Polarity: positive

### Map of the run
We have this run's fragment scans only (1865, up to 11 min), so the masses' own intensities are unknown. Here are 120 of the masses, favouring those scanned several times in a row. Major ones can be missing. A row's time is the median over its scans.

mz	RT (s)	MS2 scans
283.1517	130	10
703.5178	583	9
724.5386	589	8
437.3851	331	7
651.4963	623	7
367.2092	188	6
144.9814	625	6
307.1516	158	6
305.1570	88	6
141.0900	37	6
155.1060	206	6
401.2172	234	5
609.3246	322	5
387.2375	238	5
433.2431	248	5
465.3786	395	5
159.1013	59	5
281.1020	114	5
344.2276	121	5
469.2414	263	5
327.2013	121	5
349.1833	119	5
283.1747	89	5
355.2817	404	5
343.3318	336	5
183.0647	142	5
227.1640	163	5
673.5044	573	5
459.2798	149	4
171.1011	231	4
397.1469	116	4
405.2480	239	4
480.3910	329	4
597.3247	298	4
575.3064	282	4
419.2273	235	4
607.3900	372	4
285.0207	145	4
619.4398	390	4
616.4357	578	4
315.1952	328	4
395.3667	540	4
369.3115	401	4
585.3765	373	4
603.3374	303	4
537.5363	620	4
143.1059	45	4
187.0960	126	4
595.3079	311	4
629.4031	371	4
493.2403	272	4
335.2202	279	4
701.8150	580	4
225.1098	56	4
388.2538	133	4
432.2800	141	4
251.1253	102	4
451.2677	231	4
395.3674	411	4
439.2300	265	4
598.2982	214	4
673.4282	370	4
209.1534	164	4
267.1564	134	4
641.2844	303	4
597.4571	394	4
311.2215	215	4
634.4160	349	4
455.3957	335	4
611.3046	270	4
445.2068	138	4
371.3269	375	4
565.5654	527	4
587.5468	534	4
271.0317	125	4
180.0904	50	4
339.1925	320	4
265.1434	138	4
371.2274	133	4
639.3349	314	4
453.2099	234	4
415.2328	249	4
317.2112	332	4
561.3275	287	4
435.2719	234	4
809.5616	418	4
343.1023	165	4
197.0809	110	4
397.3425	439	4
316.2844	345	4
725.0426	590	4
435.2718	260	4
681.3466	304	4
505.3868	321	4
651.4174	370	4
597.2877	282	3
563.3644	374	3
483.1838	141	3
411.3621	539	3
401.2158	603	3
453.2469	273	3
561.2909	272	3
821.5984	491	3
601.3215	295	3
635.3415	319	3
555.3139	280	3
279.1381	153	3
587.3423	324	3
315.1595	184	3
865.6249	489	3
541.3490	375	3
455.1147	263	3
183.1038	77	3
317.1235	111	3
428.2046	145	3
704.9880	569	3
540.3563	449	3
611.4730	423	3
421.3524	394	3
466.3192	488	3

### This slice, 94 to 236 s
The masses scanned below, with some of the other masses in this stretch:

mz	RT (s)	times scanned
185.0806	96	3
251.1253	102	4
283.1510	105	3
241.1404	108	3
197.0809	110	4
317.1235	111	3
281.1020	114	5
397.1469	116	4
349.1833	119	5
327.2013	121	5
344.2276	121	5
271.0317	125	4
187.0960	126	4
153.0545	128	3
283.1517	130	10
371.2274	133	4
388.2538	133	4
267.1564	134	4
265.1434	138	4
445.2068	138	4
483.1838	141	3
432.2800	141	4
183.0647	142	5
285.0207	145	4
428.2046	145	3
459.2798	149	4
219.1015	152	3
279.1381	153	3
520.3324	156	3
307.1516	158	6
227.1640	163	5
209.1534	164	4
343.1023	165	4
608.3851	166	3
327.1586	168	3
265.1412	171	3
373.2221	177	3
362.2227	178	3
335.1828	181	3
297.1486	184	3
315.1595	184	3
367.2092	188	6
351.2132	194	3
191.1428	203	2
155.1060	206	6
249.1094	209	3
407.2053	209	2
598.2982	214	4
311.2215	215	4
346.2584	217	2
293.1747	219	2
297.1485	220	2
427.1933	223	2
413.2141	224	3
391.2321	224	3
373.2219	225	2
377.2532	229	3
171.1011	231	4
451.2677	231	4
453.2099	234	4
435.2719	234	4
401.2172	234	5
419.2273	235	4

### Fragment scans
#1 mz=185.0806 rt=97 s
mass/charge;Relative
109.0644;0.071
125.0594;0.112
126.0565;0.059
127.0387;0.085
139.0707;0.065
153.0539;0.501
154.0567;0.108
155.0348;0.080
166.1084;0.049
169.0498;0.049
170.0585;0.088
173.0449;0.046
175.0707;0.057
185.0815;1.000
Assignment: C9H13O4+; most likely C9H12O4 as [M+H]+. No structure assigned.
Chance of each structure for C9H12O4 [M+H]+: 3,4,5-Trimethoxyphenol, COc1cc(O)cc(OC)c1OC 0.25 | 2,4,5-trimethoxyphenol, COc1cc(OC)c(OC)cc1O 0.09 | ubiquinol-0, COc1c(O)cc(C)c(O)c1OC 0.08 | 2,3,5-trimethoxyphenol, COc1cc(O)c(OC)c(OC)c1 0.07 | none of these 0.51
Assigned peaks: 109.0644 = C7H9O+ (loss of C2H4O3) | 125.0594 = C7H9O2+ (loss of C2H4O2) | 127.0387 = C6H7O3+ (loss of C3H6O) | 153.0539 = C8H9O3+ (loss of CH4O) | 169.0498 = C8H9O4+ (loss of CH4) | 185.0815 = C9H13O4+ (precursor)

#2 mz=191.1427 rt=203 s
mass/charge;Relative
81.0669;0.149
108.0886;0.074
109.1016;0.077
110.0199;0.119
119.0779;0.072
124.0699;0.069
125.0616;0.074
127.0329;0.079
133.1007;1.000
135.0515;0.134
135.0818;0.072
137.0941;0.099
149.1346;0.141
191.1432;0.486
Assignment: The ion is C13H19O+.
Chance of each structure for C13H18O [M+H]+: 3-(4-Isopropylphenyl)isobutyraldehyde, CC(C=O)Cc1ccc(C(C)C)cc1 0.24 | trideca-5,7,10,12-tetraen-2-one, C=CC=CCC=CC=CCCC(C)=O 0.09 | 4-(2,3,3-trimethylcyclohexa-1,5-dien-1-yl)but-3-en-2-one, CC(=O)C=CC1=C(C)C(C)(C)CC=C1 0.08 | none of these 0.59
Assigned peaks: 109.1016 = C8H13+ (loss of C5H6O) | 133.1007 = C10H13+ (loss of C3H6O) | 191.1432 = C13H19O+ (precursor)

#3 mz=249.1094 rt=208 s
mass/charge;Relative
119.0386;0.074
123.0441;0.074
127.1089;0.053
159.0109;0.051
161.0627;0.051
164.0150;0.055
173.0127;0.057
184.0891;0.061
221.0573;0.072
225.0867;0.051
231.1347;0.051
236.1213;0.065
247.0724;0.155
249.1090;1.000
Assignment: Best ion formula, uncertain: C12H18NaO4+. This scan alone may not settle the call.

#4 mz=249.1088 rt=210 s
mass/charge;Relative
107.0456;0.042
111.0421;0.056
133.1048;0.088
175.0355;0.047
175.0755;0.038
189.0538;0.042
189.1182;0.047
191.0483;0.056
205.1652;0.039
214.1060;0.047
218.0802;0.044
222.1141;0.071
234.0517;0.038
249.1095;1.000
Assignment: Best ion formula, uncertain: C12H18NaO4+. This scan alone may not settle the call.

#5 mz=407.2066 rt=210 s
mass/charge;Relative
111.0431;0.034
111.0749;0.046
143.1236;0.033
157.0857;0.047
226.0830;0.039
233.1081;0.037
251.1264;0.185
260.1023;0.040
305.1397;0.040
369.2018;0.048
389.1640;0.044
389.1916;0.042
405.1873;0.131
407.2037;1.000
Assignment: Best ion formula, uncertain: C22H31O7+.

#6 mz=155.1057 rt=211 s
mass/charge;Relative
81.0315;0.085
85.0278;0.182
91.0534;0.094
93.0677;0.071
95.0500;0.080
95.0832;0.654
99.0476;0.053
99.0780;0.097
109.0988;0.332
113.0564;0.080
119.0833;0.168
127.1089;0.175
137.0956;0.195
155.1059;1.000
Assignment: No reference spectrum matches. No formula scored well. Losses from the precursor: H2O to 137.0956, 2 H2O to 119.0833. Small ions: 85.0278 C4H5O2+.

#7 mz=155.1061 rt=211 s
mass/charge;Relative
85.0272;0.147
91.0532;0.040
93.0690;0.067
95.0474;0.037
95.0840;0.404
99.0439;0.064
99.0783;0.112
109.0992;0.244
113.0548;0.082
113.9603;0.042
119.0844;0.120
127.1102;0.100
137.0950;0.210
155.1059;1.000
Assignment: Best ion formula, uncertain: C9H15O2+. This scan alone may not settle the call.

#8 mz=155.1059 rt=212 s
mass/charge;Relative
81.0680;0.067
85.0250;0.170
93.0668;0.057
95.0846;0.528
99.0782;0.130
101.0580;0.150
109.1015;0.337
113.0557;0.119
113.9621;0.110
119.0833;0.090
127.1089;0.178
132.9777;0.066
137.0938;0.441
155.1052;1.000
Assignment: The ion is C9H15O2+. This scan alone may not settle the call.

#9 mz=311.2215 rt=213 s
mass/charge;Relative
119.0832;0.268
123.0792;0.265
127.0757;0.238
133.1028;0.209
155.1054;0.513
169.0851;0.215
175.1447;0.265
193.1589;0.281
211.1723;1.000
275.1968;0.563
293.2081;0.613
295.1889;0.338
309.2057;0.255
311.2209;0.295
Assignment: Best ion formula, uncertain: C18H31O4+.

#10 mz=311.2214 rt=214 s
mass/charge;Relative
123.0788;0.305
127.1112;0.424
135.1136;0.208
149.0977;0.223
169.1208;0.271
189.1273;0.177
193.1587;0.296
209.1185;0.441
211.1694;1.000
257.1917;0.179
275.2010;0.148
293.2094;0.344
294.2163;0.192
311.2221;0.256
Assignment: The ion is C18H31O4+. This scan alone may not settle the call.

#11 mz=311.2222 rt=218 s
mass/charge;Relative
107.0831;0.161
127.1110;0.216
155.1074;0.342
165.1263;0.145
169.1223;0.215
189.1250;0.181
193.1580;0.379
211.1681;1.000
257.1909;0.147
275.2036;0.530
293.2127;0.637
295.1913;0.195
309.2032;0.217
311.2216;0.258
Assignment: The ion is C18H31O4+. This scan alone may not settle the call.

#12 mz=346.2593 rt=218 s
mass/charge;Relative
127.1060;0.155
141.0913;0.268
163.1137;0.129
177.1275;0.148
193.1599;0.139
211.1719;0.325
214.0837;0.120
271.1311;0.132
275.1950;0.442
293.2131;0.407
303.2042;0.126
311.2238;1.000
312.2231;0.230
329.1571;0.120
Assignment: Best ion formula, uncertain: C18H36NO5+. This scan alone may not settle the call. Some main peaks are unassigned, so the spectrum may be mixed.

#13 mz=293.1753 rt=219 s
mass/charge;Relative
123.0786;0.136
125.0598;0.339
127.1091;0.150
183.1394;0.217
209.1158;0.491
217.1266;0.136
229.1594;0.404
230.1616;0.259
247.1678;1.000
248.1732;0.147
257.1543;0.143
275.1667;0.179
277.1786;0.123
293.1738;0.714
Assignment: The ion is C17H25O4+.

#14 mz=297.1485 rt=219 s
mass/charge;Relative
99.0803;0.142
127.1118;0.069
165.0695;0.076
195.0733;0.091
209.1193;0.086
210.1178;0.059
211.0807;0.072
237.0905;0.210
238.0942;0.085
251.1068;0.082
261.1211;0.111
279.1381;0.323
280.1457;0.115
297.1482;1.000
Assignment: C19H21O3+; most likely C19H20O3 as [M+H]+. No structure assigned.

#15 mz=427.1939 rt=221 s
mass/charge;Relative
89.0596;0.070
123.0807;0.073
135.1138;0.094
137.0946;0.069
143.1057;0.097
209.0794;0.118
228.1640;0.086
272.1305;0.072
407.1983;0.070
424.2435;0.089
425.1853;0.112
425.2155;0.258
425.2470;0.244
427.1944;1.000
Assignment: Best ion formula, uncertain: C19H32NaO9+. Another ion of the same compound would help confirm this.

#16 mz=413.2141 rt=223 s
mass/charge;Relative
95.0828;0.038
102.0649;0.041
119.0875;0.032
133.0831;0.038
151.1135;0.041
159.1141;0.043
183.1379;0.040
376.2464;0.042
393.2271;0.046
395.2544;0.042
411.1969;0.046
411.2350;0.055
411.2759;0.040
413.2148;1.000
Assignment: The ion is C19H34NaO8+. Another ion of the same compound would help confirm this.

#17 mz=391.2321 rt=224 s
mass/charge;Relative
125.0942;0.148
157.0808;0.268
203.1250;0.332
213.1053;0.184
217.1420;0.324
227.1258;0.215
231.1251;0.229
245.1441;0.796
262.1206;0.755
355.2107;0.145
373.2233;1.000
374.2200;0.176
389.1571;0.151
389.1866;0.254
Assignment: Best ion formula, uncertain: C19H35O8+.

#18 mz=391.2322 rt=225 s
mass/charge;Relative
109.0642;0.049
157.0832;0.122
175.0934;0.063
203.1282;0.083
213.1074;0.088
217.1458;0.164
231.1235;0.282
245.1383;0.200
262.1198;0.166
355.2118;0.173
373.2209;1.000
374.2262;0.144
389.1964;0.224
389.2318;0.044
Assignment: Best ion formula, uncertain: C19H35O8+. This scan alone may not settle the call.
Chance of each structure for C19H34O8 [M+H]+: CCC(CC(C)C(=O)OCC(O)COC(=O)CCCCCCO)C(=O)OC 0.13 | none of these 0.87
Assigned peaks: 109.0642 = C7H9O+ | 203.1282 = C10H19O4+ | 245.1383 = C12H21O5+ | 355.2118 = C19H31O6+ (loss of 2 H2O) | 373.2209 = C19H33O7+ (loss of H2O)

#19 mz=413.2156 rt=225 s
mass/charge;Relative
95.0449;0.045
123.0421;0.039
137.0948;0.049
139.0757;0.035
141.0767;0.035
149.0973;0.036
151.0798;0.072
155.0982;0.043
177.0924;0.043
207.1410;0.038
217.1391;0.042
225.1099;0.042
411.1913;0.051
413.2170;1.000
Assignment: Best ion formula, uncertain: C21H33O8+. This scan alone may not settle the call.

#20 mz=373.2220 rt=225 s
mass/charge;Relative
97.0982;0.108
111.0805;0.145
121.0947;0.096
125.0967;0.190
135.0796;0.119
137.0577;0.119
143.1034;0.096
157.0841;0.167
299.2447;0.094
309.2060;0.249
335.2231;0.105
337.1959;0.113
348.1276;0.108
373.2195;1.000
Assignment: Best ion formula, uncertain: C19H33O7+. This scan alone may not settle the call.

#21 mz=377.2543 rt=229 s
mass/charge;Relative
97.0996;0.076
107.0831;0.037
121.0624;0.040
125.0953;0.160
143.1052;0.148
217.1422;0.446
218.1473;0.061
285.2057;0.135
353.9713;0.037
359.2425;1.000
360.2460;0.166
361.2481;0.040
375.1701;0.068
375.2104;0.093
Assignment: Best ion formula, uncertain: C19H37O7+. This scan alone may not settle the call.
Chance of each structure for C19H36O7 [M+H]+: CCCC(CCC)(OCC(O)COC(CCC)(CCC)C(=O)O)C(=O)O 0.05 | CC(C)(CCCCOCCCCC(C)(C)C(=O)OCC(O)CO)C(=O)O (in silico) 0.04 | CCCC(CCC)(OCC(CO)OC(CCC)(CCC)C(=O)O)C(=O)O 0.03 | none of these 0.88
Assigned peaks: 125.0953 = C8H13O+ | 217.1422 = C11H21O4+ | 285.2057 = C16H29O4+ (loss of C3H8O3) | 359.2425 = C19H35O6+ (loss of H2O)

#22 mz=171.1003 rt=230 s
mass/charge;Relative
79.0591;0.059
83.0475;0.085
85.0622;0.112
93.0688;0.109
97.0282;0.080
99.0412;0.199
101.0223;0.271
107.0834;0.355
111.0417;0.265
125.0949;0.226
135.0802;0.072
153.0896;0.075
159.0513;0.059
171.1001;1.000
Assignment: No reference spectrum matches. No formula scored well. Losses from the precursor: H2O to 153.0896, 2 H2O to 135.0802, CH2O2 to 125.0949, CH2O2 + H2O to 107.0834. Small ions: 97.0282 C5H5O2+.

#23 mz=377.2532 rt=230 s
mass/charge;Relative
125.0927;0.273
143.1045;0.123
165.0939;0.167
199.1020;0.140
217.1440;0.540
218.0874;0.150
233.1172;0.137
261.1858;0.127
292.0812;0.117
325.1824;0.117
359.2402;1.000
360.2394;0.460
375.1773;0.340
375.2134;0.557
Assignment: Best ion formula, uncertain: C19H37O7+. Some main peaks are unassigned, so the spectrum may be mixed.

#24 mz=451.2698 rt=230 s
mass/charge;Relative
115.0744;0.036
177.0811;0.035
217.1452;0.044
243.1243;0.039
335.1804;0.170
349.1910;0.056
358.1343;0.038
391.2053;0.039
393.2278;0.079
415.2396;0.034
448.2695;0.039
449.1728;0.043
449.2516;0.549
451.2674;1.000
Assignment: Best ion formula, uncertain: C25H39O7+. This scan alone may not settle the call.

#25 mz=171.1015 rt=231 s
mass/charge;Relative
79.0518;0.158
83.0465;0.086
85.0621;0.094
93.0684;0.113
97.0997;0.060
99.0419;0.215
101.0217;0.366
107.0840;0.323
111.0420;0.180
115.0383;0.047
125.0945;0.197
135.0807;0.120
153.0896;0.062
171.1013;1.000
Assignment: The ion is C9H15O3+. This scan alone may not settle the call.

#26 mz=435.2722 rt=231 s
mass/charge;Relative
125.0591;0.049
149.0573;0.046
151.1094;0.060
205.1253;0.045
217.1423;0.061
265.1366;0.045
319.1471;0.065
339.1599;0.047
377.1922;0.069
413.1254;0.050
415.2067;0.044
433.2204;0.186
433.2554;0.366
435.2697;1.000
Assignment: Best ion formula, uncertain: C23H40NaO6+. This scan alone may not settle the call.

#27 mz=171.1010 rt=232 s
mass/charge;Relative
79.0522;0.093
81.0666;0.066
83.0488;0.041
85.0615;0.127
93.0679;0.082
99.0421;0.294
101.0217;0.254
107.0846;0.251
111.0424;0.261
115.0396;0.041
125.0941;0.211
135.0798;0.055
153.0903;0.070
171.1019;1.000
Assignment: Best ion formula, uncertain: C9H15O3+. This scan alone may not settle the call.

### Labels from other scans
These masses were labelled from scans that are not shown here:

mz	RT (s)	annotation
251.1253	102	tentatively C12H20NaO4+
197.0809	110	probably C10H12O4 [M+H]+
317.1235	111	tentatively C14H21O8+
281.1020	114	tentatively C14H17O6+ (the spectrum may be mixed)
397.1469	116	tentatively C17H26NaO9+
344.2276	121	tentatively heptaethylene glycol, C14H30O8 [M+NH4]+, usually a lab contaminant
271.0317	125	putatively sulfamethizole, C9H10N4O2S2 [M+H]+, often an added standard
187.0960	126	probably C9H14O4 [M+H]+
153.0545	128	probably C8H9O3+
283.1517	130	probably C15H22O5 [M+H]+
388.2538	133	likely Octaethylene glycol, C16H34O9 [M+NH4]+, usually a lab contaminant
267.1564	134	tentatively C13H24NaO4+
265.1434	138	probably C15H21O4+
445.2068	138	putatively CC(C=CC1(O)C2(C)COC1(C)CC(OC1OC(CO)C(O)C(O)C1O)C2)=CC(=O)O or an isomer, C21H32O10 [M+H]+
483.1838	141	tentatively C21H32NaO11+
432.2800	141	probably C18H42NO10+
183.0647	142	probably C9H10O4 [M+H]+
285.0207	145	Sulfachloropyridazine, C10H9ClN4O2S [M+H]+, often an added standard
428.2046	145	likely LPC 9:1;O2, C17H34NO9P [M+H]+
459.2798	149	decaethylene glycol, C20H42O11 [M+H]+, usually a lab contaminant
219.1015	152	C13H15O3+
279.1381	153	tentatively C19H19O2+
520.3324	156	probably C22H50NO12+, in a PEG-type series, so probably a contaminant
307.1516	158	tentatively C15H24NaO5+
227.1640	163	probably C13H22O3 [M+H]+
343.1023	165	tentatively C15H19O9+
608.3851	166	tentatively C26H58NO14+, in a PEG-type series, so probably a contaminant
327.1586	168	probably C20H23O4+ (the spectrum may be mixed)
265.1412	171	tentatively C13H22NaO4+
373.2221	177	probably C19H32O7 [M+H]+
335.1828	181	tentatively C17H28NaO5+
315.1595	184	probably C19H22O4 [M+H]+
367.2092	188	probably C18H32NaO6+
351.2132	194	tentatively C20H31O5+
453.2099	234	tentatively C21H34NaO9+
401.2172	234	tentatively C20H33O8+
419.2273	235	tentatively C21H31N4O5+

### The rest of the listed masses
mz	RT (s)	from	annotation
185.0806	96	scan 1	probably C9H12O4 [M+H]+
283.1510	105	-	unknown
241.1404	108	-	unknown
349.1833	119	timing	probably [M+Na]+ of the molecule that gives 344.2276 (tentatively heptaethylene glycol), usually a lab contaminant
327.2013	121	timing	probably [M+H]+ of the molecule that gives 344.2276 (tentatively heptaethylene glycol), usually a lab contaminant
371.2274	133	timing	probably [M+H]+ of the molecule that gives 388.2538 (likely Octaethylene glycol), usually a lab contaminant
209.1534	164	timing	probably [M+H-H2O]+ of the molecule that gives 227.1640 (C13H22O3)
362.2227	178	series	likely an ethoxylated polymer, one of a series with steps of C2H4O
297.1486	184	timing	probably [M+H-H2O]+ of the molecule that gives 315.1595 (C19H22O4)
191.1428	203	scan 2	C13H19O+
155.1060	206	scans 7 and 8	tentatively C9H15O2+
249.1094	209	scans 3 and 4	tentatively C12H18NaO4+
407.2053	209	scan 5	tentatively C22H31O7+
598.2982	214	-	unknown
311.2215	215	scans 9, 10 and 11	tentatively C18H31O4+
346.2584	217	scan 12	tentatively C18H36NO5+ (the spectrum may be mixed)
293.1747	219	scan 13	probably C17H25O4+
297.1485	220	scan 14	probably C19H20O3 [M+H]+
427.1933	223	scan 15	tentatively C19H32NaO9+
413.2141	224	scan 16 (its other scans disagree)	probably C19H34NaO8+
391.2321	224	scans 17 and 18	tentatively C19H35O8+
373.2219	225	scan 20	tentatively C19H33O7+
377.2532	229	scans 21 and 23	tentatively C19H37O7+
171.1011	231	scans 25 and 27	probably C9H15O3+
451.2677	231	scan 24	tentatively C25H39O7+
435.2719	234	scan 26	tentatively C23H40NaO6+

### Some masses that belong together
- At 121 s, 3 masses probably come from one molecule, tentatively heptaethylene glycol (C14H30O8), usually a lab contaminant: 344.2276 [M+NH4]+, 327.2013 [M+H]+ and 349.1833 [M+Na]+.
- At 133 s, 2 masses probably come from one molecule, likely Octaethylene glycol (C16H34O9), usually a lab contaminant: 388.2538 [M+NH4]+ and 371.2274 [M+H]+.
- At 163 s, 2 masses probably come from one molecule, C13H22O3: 227.1640 [M+H]+ and 209.1534 [M+H-H2O]+.
- At 184 s, 2 masses probably come from one molecule, C19H22O4: 315.1595 [M+H]+ and 297.1486 [M+H-H2O]+.